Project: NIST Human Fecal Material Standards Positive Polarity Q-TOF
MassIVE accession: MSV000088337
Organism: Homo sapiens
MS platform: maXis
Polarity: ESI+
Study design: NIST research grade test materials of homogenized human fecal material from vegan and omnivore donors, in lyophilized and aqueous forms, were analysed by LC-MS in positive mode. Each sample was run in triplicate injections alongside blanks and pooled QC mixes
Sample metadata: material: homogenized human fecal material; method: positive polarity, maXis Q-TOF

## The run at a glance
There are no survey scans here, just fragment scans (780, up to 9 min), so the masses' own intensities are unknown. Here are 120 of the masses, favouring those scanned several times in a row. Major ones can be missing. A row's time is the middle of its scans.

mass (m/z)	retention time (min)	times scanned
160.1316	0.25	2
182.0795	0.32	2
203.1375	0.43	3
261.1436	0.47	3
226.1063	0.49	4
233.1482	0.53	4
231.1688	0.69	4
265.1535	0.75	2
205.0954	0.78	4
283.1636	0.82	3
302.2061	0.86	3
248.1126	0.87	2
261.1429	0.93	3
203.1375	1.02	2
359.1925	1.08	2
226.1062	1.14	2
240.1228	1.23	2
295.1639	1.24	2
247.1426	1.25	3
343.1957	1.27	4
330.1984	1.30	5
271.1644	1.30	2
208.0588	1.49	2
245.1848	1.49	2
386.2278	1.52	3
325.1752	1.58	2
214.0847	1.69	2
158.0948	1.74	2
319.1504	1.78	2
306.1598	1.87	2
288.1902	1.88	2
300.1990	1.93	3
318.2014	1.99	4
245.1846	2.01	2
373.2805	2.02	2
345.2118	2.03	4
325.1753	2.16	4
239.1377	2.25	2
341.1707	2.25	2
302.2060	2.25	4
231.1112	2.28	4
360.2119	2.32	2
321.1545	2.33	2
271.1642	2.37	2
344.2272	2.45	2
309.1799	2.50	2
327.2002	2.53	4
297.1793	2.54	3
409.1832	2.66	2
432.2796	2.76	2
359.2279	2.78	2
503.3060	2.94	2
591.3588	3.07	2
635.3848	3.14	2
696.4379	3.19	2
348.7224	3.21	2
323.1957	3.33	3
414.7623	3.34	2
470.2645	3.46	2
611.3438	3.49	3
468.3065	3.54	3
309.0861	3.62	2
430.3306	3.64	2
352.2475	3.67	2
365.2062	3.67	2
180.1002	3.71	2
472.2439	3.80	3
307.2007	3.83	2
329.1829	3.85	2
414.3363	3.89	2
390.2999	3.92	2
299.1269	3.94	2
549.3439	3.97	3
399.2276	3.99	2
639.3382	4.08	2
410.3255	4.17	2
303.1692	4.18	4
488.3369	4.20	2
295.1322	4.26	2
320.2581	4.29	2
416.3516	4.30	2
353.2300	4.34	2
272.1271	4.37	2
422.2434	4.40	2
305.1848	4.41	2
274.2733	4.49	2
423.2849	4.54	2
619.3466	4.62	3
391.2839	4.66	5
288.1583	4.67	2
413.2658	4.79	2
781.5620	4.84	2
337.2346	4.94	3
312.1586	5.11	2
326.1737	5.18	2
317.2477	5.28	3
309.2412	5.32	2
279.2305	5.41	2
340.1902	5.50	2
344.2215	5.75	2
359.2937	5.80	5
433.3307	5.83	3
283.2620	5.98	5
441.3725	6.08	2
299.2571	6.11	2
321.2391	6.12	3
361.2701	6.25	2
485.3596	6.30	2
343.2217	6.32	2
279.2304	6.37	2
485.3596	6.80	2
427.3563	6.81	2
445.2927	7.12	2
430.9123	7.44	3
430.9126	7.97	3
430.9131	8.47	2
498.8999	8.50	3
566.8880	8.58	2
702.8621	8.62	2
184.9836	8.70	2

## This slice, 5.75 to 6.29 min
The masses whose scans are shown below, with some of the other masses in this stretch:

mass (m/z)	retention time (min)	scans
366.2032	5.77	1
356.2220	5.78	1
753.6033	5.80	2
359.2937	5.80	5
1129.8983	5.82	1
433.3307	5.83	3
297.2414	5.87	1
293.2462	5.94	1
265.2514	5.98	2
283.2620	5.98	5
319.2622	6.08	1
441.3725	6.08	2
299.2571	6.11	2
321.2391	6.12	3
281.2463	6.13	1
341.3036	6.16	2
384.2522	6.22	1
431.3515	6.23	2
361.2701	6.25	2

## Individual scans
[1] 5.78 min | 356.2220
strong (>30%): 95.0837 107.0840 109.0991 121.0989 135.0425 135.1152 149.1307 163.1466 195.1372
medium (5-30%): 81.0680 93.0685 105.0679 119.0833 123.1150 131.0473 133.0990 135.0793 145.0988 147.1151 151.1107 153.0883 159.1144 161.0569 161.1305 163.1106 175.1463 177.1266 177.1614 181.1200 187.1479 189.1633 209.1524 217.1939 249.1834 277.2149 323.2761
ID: Ion formula probably C22H30NO3+. Confidence 0.88.
Assigned peaks: 81.0680 = C6H9+; 93.0685 = C7H9+; 95.0837 = C7H11+; 105.0679 = C8H9+; 107.0840 = C8H11+; 109.0991 = C8H13+; 119.0833 = C9H11+; 121.0989 = C9H13+; 123.1150 = C9H15+; 131.0473 = C9H7O+; 133.0990 = C10H13+; 135.0425 = C8H7O2+; 135.0793 = C9H11O+; 135.1152 = C10H15+; 145.0988 = C11H13+; 147.1151 = C11H15+; 149.1307 = C11H17+; 151.1107 = C10H15O+; 153.0883 = C9H13O2+; 159.1144 = C12H15+ loss of C10H15NO3; 161.0569 = C10H9O2+ loss of C12H21NO; 161.1305 = C12H17+ loss of C10H13NO3; 163.1106 = C11H15O+ loss of C11H15NO2; 163.1466 = C12H19+ loss of C10H11NO3; 175.1463 = C13H19+ loss of C9H11NO3; 177.1266 = C12H17O+ loss of C10H13NO2; 177.1614 = C13H21+ loss of C9H9NO3; 181.1200 = C11H17O2+ loss of C11H13NO; 189.1633 = C14H21+ loss of C8H9NO3; 195.1372 = C12H19O2+ loss of C10H11NO; 209.1524 = C13H21O2+ loss of C9H9NO; 217.1939 = C16H25+ loss of C6H5NO3; 249.1834 = C16H25O2+ loss of C6H5NO

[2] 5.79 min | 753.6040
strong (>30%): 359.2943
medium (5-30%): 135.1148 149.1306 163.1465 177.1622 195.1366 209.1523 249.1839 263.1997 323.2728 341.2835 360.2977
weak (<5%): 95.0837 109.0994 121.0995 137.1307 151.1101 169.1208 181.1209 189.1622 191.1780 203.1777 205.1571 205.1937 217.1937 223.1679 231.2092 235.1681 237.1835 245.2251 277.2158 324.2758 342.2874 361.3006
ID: Ion formula C48H81O6+; adduct and structure open.

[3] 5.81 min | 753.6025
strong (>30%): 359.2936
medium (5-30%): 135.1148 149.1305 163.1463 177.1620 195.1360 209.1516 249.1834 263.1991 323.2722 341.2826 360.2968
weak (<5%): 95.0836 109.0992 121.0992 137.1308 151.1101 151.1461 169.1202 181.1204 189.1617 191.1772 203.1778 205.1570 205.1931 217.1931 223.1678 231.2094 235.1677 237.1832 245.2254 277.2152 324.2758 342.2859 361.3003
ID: Ion formula C48H81O6+; adduct and structure open. Confidence 1.00. Likely class: Steroids and steroid derivatives.
Assigned peaks: 135.1148 = C10H15+; 149.1305 = C11H17+; 163.1463 = C12H19+; 177.1620 = C13H21+; 181.1204 = C11H17O2+; 195.1360 = C12H19O2+; 209.1516 = C13H21O2+; 245.2254 = C18H29+; 249.1834 = C16H25O2+; 263.1991 = C17H27O2+; 323.2722 = C24H35+; 341.2826 = C24H37O+; 359.2936 = C24H39O2+

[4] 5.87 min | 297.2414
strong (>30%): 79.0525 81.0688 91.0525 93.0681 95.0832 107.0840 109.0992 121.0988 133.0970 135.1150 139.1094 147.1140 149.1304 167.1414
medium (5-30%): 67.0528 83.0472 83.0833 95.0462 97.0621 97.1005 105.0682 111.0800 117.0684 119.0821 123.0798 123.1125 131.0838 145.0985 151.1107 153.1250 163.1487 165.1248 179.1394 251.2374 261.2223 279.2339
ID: Ion formula C18H33O3+; adduct and structure open. Confidence 1.00.
Assigned peaks: 67.0528 = C5H7+; 79.0525 = C6H7+; 81.0688 = C6H9+; 83.0472 = C5H7O+; 83.0833 = C6H11+; 91.0525 = C7H7+; 93.0681 = C7H9+; 95.0832 = C7H11+; 97.1005 = C7H13+; 105.0682 = C8H9+; 107.0840 = C8H11+ loss of C10H22O3; 109.0992 = C8H13+ loss of C10H20O3; 111.0800 = C7H11O+ loss of C11H22O2; 117.0684 = C9H9+; 121.0988 = C9H13+ loss of C9H20O3; 123.0798 = C8H11O+ loss of C10H22O2; 131.0838 = C10H11+; 135.1150 = C10H15+ loss of C8H18O3; 139.1094 = C9H15O+ loss of C9H18O2; 145.0985 = C11H13+; 147.1140 = C11H15+; 149.1304 = C11H17+ loss of C7H16O3; 151.1107 = C10H15O+ loss of C8H18O2; 153.1250 = C10H17O+ loss of C8H16O2; 165.1248 = C11H17O+ loss of C7H16O2; 167.1414 = C11H19O+ loss of C7H14O2

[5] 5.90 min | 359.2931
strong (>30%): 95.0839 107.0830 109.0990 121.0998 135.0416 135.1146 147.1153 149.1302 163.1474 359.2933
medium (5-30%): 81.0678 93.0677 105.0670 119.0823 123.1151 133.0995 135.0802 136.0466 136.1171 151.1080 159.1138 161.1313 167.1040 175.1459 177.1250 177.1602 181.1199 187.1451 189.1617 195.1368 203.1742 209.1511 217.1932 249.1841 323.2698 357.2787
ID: Ion formula C24H39O2+; adduct and structure open. Confidence 1.00. Likely class: Steroids and steroid derivatives.
Assigned peaks: 81.0678 = C6H9+; 93.0677 = C7H9+; 95.0839 = C7H11+; 107.0830 = C8H11+; 109.0990 = C8H13+; 121.0998 = C9H13+; 123.1151 = C9H15+; 133.0995 = C10H13+; 135.0416 = C8H7O2+; 135.0802 = C9H11O+; 135.1146 = C10H15+; 147.1153 = C11H15+; 149.1302 = C11H17+; 159.1138 = C12H15+; 161.1313 = C12H17+ loss of C12H22O2; 163.1474 = C12H19+ loss of C12H20O2; 167.1040 = C10H15O2+ loss of C14H24; 175.1459 = C13H19+ loss of C11H20O2; 177.1250 = C12H17O+ loss of C12H22O; 181.1199 = C11H17O2+ loss of C13H22; 187.1451 = C14H19+ loss of C10H20O2; 189.1617 = C14H21+ loss of C10H18O2; 195.1368 = C12H19O2+ loss of C12H20; 209.1511 = C13H21O2+ loss of C11H18; 217.1932 = C16H25+ loss of C8H14O2; 249.1841 = C16H25O2+ loss of C8H14; 323.2698 = C24H35+ loss of 2 H2O; 359.2933 = C24H39O2+ precursor

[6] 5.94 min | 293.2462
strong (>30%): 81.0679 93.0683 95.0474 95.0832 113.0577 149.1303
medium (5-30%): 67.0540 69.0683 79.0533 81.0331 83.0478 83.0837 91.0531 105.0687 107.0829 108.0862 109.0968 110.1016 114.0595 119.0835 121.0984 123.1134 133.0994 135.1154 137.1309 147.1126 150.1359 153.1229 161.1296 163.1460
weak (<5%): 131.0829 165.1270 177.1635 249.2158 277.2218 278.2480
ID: Ion C19H33O2+, likely [M+H]+ of C19H32O2; structure open. Confidence 0.72.
Assigned peaks: 67.0540 = C5H7+; 69.0683 = C5H9+; 79.0533 = C6H7+; 81.0331 = C5H5O+; 81.0679 = C6H9+; 83.0478 = C5H7O+; 83.0837 = C6H11+; 91.0531 = C7H7+; 93.0683 = C7H9+; 95.0474 = C6H7O+ loss of C13H26O; 95.0832 = C7H11+ loss of C12H22O2; 105.0687 = C8H9+ loss of C11H24O2; 113.0577 = C6H9O2+ loss of C13H24; 119.0835 = C9H11+ loss of C10H22O2; 131.0829 = C10H11+; 133.0994 = C10H13+ loss of C9H20O2; 135.1154 = C10H15+ loss of C9H18O2; 137.1309 = C10H17+ loss of C9H16O2; 149.1303 = C11H17+ loss of C8H16O2; 161.1296 = C12H17+ loss of C7H16O2; 163.1460 = C12H19+ loss of C7H14O2; 165.1270 = C11H17O+ loss of C8H16O

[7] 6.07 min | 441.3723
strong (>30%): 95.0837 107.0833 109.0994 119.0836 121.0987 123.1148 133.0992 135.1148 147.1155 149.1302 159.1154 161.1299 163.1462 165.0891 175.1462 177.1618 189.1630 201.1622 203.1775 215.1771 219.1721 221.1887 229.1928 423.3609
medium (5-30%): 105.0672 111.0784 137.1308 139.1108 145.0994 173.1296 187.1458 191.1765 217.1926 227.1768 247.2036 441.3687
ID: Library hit: Soyaspongenol C; C30H48O2; [M+H]+; CC1(C)C=CC2(C)CCC3(C)C(=CCC4C5(C)CCC(O)C(C)(CO)C5CCC43C)C2C1. Belongs to Lipids and lipid-like molecules > Prenol lipids.
Assigned peaks: 95.0837 = C7H11+; 107.0833 = C8H11+; 109.0994 = C8H13+; 111.0784 = C7H11O+; 119.0836 = C9H11+; 121.0987 = C9H13+; 123.1148 = C9H15+; 133.0992 = C10H13+; 135.1148 = C10H15+; 137.1308 = C10H17+; 145.0994 = C11H13+; 147.1155 = C11H15+; 149.1302 = C11H17+; 159.1154 = C12H15+; 161.1299 = C12H17+; 163.1462 = C12H19+; 173.1296 = C13H17+; 175.1462 = C13H19+; 177.1618 = C13H21+; 187.1458 = C14H19+; 189.1630 = C14H21+; 191.1765 = C14H23+; 201.1622 = C15H21+; 203.1775 = C15H23+; 215.1771 = C16H23+; 217.1926 = C16H25+; 219.1721 = C15H23O+; 221.1887 = C15H25O+; 227.1768 = C17H23+; 229.1928 = C17H25+; 247.2036 = C17H27O+ loss of C13H22O; 423.3609 = C30H47O+ loss of H2O; 441.3687 = C30H49O2+ precursor

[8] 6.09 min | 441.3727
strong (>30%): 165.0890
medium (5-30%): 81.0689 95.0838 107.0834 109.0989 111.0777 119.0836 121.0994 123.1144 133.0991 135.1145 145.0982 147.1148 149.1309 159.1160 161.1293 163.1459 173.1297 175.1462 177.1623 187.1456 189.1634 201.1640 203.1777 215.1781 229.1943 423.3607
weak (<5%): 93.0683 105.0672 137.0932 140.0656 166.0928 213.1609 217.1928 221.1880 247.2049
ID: [M+H]+ of C30H48O2; best candidate, uncertain: Soyaspongenol C, CC1(C)C=CC2(C)CCC3(C)C(=CCC4C5(C)CCC(O)C(C)(CO)C5CCC43C)C2C1. Confidence 0.59. Likely class: Prenol lipids.
Assigned peaks: 81.0689 = C6H9+; 93.0683 = C7H9+; 95.0838 = C7H11+; 107.0834 = C8H11+; 109.0989 = C8H13+; 119.0836 = C9H11+; 121.0994 = C9H13+; 123.1144 = C9H15+; 133.0991 = C10H13+; 135.1145 = C10H15+; 147.1148 = C11H15+; 149.1309 = C11H17+; 159.1160 = C12H15+; 163.1459 = C12H19+; 165.0890 = C10H13O2+; 173.1297 = C13H17+; 175.1462 = C13H19+; 177.1623 = C13H21+; 187.1456 = C14H19+; 203.1777 = C15H23+; 213.1609 = C16H21+; 215.1781 = C16H23+; 217.1928 = C16H25+; 221.1880 = C15H25O+; 229.1943 = C17H25+; 247.2049 = C17H27O+ loss of C13H22O; 423.3607 = C30H47O+ loss of H2O
Possible structures for C30H48O2 [M+H]+ (probability): Soyaspongenol C, CC1(C)C=CC2(C)CCC3(C)C(=CCC4C5(C)CCC(O)C(C)(CO)C5CCC43C)C2C1, p=59%; allobetulone, CC1(C)CCC23CCC4(C)C(CCC5C6(C)CCC(=O)C(C)(C)C6CCC54C)C2C1OC3, p=8%; Karounidiol, CC1(CO)CCC2(C)CCC3(C)C4=CCC5C(C)(CCC(O)C5(C)C)C4=CCC3(C)C2C1, p=6%; Mupinensisone, CC1(CO)CCC2(C)CCC3(C)C(=CCC4C5(C)CCC(=O)C(C)(C)C5CCC43C)C2C1, p=4%; none of these, p=23%

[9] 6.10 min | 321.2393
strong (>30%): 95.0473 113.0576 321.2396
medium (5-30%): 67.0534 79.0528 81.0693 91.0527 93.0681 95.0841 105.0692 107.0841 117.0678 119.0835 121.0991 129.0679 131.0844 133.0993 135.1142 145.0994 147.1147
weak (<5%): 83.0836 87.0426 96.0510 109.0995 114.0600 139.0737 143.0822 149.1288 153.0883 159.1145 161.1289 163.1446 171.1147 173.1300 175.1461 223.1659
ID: [M+Na]+ of C18H34O3; best candidate, uncertain: 10-Oxooctadecanoic acid, CCCCCCCCC(=O)CCCCCCCCC(=O)O. Confidence 0.59. Likely class: Fatty Acyls. Another ion of the same compound would help confirm this.
Assigned peaks: 67.0534 = C5H7+; 79.0528 = C6H7+; 81.0693 = C6H9+; 91.0527 = C7H7+; 93.0681 = C7H9+; 95.0473 = C6H7O+; 95.0841 = C7H11+; 105.0692 = C8H9+; 107.0841 = C8H11+; 109.0995 = C8H13+; 113.0576 = C6H9O2+; 117.0678 = C9H9+; 119.0835 = C9H11+; 121.0991 = C9H13+; 131.0844 = C10H11+; 133.0993 = C10H13+; 145.0994 = C11H13+; 147.1147 = C11H15+; 159.1145 = C12H15+; 173.1300 = C13H17+; 321.2396 = C18H34NaO3+ precursor

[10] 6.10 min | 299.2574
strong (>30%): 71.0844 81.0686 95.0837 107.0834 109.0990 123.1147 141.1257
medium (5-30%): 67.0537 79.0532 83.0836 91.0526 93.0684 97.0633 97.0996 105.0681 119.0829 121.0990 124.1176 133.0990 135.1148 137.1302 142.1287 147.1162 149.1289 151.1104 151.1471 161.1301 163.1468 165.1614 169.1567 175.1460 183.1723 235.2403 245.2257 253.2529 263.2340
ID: Elutes with scan 9, and together they fit one molecule, C18H34O3, as [M+Na]+ there and [M+H]+ here. [M+H]+ of C18H34O3; best candidate, uncertain: 10-Oxooctadecanoic acid, CCCCCCCCC(=O)CCCCCCCCC(=O)O. Confidence 0.65. Likely class: Fatty Acyls.
Assigned peaks: 67.0537 = C5H7+; 71.0844 = C5H11+; 79.0532 = C6H7+; 81.0686 = C6H9+; 83.0836 = C6H11+; 91.0526 = C7H7+; 93.0684 = C7H9+; 95.0837 = C7H11+; 97.0633 = C6H9O+; 97.0996 = C7H13+; 105.0681 = C8H9+; 107.0834 = C8H11+; 109.0990 = C8H13+ loss of C10H22O3; 119.0829 = C9H11+; 121.0990 = C9H13+; 123.1147 = C9H15+ loss of C9H20O3; 133.0990 = C10H13+; 135.1148 = C10H15+; 137.1302 = C10H17+ loss of C8H18O3; 141.1257 = C9H17O+ loss of C9H18O2; 147.1162 = C11H15+; 151.1104 = C10H15O+; 151.1471 = C11H19+ loss of C7H16O3; 161.1301 = C12H17+; 163.1468 = C12H19+; 165.1614 = C12H21+ loss of C6H14O3; 169.1567 = C11H21O+ loss of C7H14O2; 183.1723 = C12H23O+ loss of C6H12O2; 235.2403 = C17H31+ loss of CH2O2 + H2O; 245.2257 = C18H29+ loss of 3 H2O; 263.2340 = C18H31O+ loss of 2 H2O
Possible structures for C18H34O3 [M+H]+ (probability): 10-Oxooctadecanoic acid, CCCCCCCCC(=O)CCCCCCCCC(=O)O, p=65%; none of these, p=35%

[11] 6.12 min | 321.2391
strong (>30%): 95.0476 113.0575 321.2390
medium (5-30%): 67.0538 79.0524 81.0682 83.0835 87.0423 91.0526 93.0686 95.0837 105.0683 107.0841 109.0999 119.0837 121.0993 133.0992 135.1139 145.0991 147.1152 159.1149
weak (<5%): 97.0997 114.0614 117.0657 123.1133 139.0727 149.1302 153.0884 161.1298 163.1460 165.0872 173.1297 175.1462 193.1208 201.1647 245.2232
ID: [M+Na]+ of C18H34O3; best candidate, uncertain: 10-Oxooctadecanoic acid, CCCCCCCCC(=O)CCCCCCCCC(=O)O. Confidence 0.59. Likely class: Fatty Acyls. Another ion of the same compound would help confirm this.
Assigned peaks: 67.0538 = C5H7+; 79.0524 = C6H7+; 81.0682 = C6H9+; 83.0835 = C6H11+; 87.0423 = C4H7O2+; 91.0526 = C7H7+; 93.0686 = C7H9+; 95.0476 = C6H7O+; 95.0837 = C7H11+; 97.0997 = C7H13+; 105.0683 = C8H9+; 107.0841 = C8H11+; 109.0999 = C8H13+; 113.0575 = C6H9O2+; 119.0837 = C9H11+; 121.0993 = C9H13+; 133.0992 = C10H13+; 145.0991 = C11H13+; 147.1152 = C11H15+; 153.0884 = C9H13O2+; 159.1149 = C12H15+; 161.1298 = C12H17+; 321.2390 = C18H34NaO3+ precursor

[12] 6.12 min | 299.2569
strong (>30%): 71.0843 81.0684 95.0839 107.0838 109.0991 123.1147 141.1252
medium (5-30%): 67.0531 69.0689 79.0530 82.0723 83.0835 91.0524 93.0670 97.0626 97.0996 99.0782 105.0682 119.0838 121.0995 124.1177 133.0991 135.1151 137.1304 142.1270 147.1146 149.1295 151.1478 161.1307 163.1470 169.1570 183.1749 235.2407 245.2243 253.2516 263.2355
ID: Appears at about the same time as scan 9, and the two masses fit one molecule, C18H34O3, as [M+Na]+ there and [M+H]+ here. The ion is then C18H35O3+.
Assigned peaks: 67.0531 = C5H7+; 69.0689 = C5H9+; 71.0843 = C5H11+; 79.0530 = C6H7+; 81.0684 = C6H9+; 83.0835 = C6H11+; 91.0524 = C7H7+; 95.0839 = C7H11+; 97.0626 = C6H9O+; 97.0996 = C7H13+; 99.0782 = C6H11O+; 105.0682 = C8H9+; 107.0838 = C8H11+; 109.0991 = C8H13+ loss of C10H22O3; 119.0838 = C9H11+; 121.0995 = C9H13+; 123.1147 = C9H15+ loss of C9H20O3; 133.0991 = C10H13+; 135.1151 = C10H15+; 137.1304 = C10H17+ loss of C8H18O3; 141.1252 = C9H17O+ loss of C9H18O2; 147.1146 = C11H15+; 149.1295 = C11H17+; 151.1478 = C11H19+ loss of C7H16O3; 161.1307 = C12H17+; 163.1470 = C12H19+; 169.1570 = C11H21O+ loss of C7H14O2; 235.2407 = C17H31+ loss of CH2O2 + H2O; 245.2243 = C18H29+ loss of 3 H2O; 253.2516 = C17H33O+ loss of CH2O2; 263.2355 = C18H31O+ loss of 2 H2O

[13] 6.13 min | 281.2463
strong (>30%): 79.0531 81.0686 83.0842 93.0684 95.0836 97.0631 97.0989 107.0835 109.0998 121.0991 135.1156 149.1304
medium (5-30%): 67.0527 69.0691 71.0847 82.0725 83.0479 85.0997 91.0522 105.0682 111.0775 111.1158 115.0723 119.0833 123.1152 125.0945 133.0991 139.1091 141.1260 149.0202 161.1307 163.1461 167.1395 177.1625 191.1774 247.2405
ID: Ion formula C18H33O2+; adduct and structure open. Confidence 0.99. Likely class: Fatty Acyls.
Assigned peaks: 67.0527 = C5H7+; 69.0691 = C5H9+; 71.0847 = C5H11+; 79.0531 = C6H7+; 81.0686 = C6H9+; 83.0479 = C5H7O+ loss of C13H26O; 83.0842 = C6H11+ loss of C12H22O2; 85.0997 = C6H13+ loss of C12H20O2; 91.0522 = C7H7+; 93.0684 = C7H9+ loss of C11H24O2; 95.0836 = C7H11+ loss of C11H22O2; 97.0631 = C6H9O+ loss of C12H24O; 97.0989 = C7H13+ loss of C11H20O2; 105.0682 = C8H9+; 107.0835 = C8H11+ loss of C10H22O2; 109.0998 = C8H13+ loss of C10H20O2; 111.1158 = C8H15+ loss of C10H18O2; 119.0833 = C9H11+; 121.0991 = C9H13+ loss of C9H20O2; 123.1152 = C9H15+ loss of C9H18O2; 125.0945 = C8H13O+ loss of C10H20O; 133.0991 = C10H13+; 135.1156 = C10H15+ loss of C8H18O2; 139.1091 = C9H15O+ loss of C9H18O; 141.1260 = C9H17O+ loss of C9H16O; 149.1304 = C11H17+ loss of C7H16O2; 163.1461 = C12H19+ loss of C6H14O2; 177.1625 = C13H21+ loss of C5H12O2; 191.1774 = C14H23+ loss of C4H10O2

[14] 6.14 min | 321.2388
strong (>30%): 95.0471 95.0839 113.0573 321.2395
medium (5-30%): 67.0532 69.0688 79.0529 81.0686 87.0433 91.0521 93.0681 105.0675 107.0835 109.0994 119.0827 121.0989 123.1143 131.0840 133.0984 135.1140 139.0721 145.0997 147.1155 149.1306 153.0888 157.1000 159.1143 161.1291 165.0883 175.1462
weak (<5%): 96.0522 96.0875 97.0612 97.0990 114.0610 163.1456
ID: [M+Na]+ of C18H34O3; best candidate, uncertain: 10-Oxooctadecanoic acid, CCCCCCCCC(=O)CCCCCCCCC(=O)O. Confidence 0.58. Likely class: Fatty Acyls. Another ion of the same compound would help confirm this.
Assigned peaks: 67.0532 = C5H7+; 69.0688 = C5H9+; 79.0529 = C6H7+; 81.0686 = C6H9+; 87.0433 = C4H7O2+; 93.0681 = C7H9+; 95.0471 = C6H7O+; 95.0839 = C7H11+; 97.0612 = C4H10NaO+; 97.0990 = C7H13+; 107.0835 = C8H11+; 109.0994 = C8H13+; 121.0989 = C9H13+; 131.0840 = C10H11+; 139.0721 = C6H12NaO2+ loss of C12H22O; 145.0997 = C11H13+; 147.1155 = C11H15+; 149.1306 = C11H17+; 153.0888 = C9H13O2+; 159.1143 = C12H15+; 163.1456 = C12H19+; 175.1462 = C13H19+; 321.2395 = C18H34NaO3+ precursor

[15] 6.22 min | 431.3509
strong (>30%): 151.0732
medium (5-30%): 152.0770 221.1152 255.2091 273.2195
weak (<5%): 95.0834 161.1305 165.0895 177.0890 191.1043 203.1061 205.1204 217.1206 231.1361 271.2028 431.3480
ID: Ion C28H47O3+, likely [M+H]+ of C28H46O3; structure open. Confidence 0.82.
Assigned peaks: 151.0732 = C9H11O2+; 177.0890 = C11H13O2+; 221.1152 = C13H17O3+; 255.2091 = C19H27+ loss of C9H20O3; 273.2195 = C19H29O+ loss of C9H18O2; 431.3480 = C28H47O3+ precursor
Possible structures for C28H46O3 [M+H]+ (probability): Cc1c(O)cc2c(c1C)OC(C)(C(=O)CCC(C)CCCC(C)CCCC(C)C)CC2 (in silico), p=8%; Cc1c(O)cc2c(c1C)OC(C)(CCCC(C)CCCC(C)CCCC(C)C)CC2=O, p=4%; none of these, p=88%

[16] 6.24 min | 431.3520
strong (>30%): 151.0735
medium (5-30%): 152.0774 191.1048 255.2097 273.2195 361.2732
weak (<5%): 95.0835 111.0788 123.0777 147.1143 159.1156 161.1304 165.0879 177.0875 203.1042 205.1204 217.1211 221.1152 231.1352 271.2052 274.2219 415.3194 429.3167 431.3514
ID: Ion formula probably C28H47O3+. Confidence 0.79.
Assigned peaks: 151.0735 = C9H11O2+; 161.1304 = C12H17+; 191.1048 = C12H15O2+; 221.1152 = C13H17O3+; 255.2097 = C19H27+ loss of C9H20O3; 273.2195 = C19H29O+ loss of C9H18O2; 431.3514 = C28H47O3+ precursor
Possible structures for C28H46O3 [M+H]+ (probability): Cc1c(O)cc2c(c1C)OC(C)(C(=O)CCC(C)CCCC(C)CCCC(C)C)CC2 (in silico), p=8%; Cc1c(O)cc2c(c1C)OC(C)(CCCC(C)CCCC(C)CCCC(C)C)CC2=O, p=5%; Cc1cc(O)c(C=O)c2c1OC(C)(CCCC(C)CCCC(C)CCCC(C)C)CC2, p=4%; Cc1c(O)cc2c(c1C)OC(C)(CCCC(C)CCCC(C)CCCC(C)C=O)CC2 (in silico), p=3%; none of these, p=80%

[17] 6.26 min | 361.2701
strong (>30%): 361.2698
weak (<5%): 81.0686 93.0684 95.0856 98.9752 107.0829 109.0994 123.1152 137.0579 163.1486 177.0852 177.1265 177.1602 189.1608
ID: Ion formula probably C21H38NaO3+. Another ion of the same compound would help confirm this. Confidence 0.85.
Assigned peaks: 81.0686 = C6H9+; 93.0684 = C7H9+; 95.0856 = C7H11+; 109.0994 = C8H13+; 123.1152 = C9H15+; 137.0579 = C8H9O2+; 177.0852 = C9H14NaO2+ loss of C12H24O; 177.1265 = C12H17O+; 361.2698 = C21H38NaO3+ precursor

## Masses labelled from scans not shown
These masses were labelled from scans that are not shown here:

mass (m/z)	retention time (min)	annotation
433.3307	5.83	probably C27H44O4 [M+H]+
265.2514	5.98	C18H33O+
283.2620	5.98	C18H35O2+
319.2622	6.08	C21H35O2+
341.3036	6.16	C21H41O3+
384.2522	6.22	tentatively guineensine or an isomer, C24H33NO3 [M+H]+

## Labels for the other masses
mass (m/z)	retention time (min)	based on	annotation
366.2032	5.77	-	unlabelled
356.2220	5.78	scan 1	tentatively C22H30NO3+
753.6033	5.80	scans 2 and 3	probably C48H81O6+
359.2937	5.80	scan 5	C24H39O2+
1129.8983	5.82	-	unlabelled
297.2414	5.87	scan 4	C18H33O3+
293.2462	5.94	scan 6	probably C19H32O2 [M+H]+
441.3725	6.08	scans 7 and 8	putatively Soyaspongenol C, C30H48O2 [M+H]+
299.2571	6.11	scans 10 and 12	tentatively 10-Oxooctadecanoic acid, C18H34O3 [M+H]+
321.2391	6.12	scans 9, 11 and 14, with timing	probably [M+Na]+ of the molecule that gives 299.2571 (tentatively 10-Oxooctadecanoic acid)
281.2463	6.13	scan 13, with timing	probably [M+H-H2O]+ of the molecule that gives 299.2571 (tentatively 10-Oxooctadecanoic acid)
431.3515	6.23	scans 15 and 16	probably C28H46O3 [M+H]+
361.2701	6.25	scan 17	tentatively C21H38NaO3+

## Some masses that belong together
- At 6.11 min, 3 masses probably come from one molecule, tentatively 10-Oxooctadecanoic acid (C18H34O3): 299.2571 [M+H]+, 321.2391 [M+Na]+ and 281.2463 [M+H-H2O]+.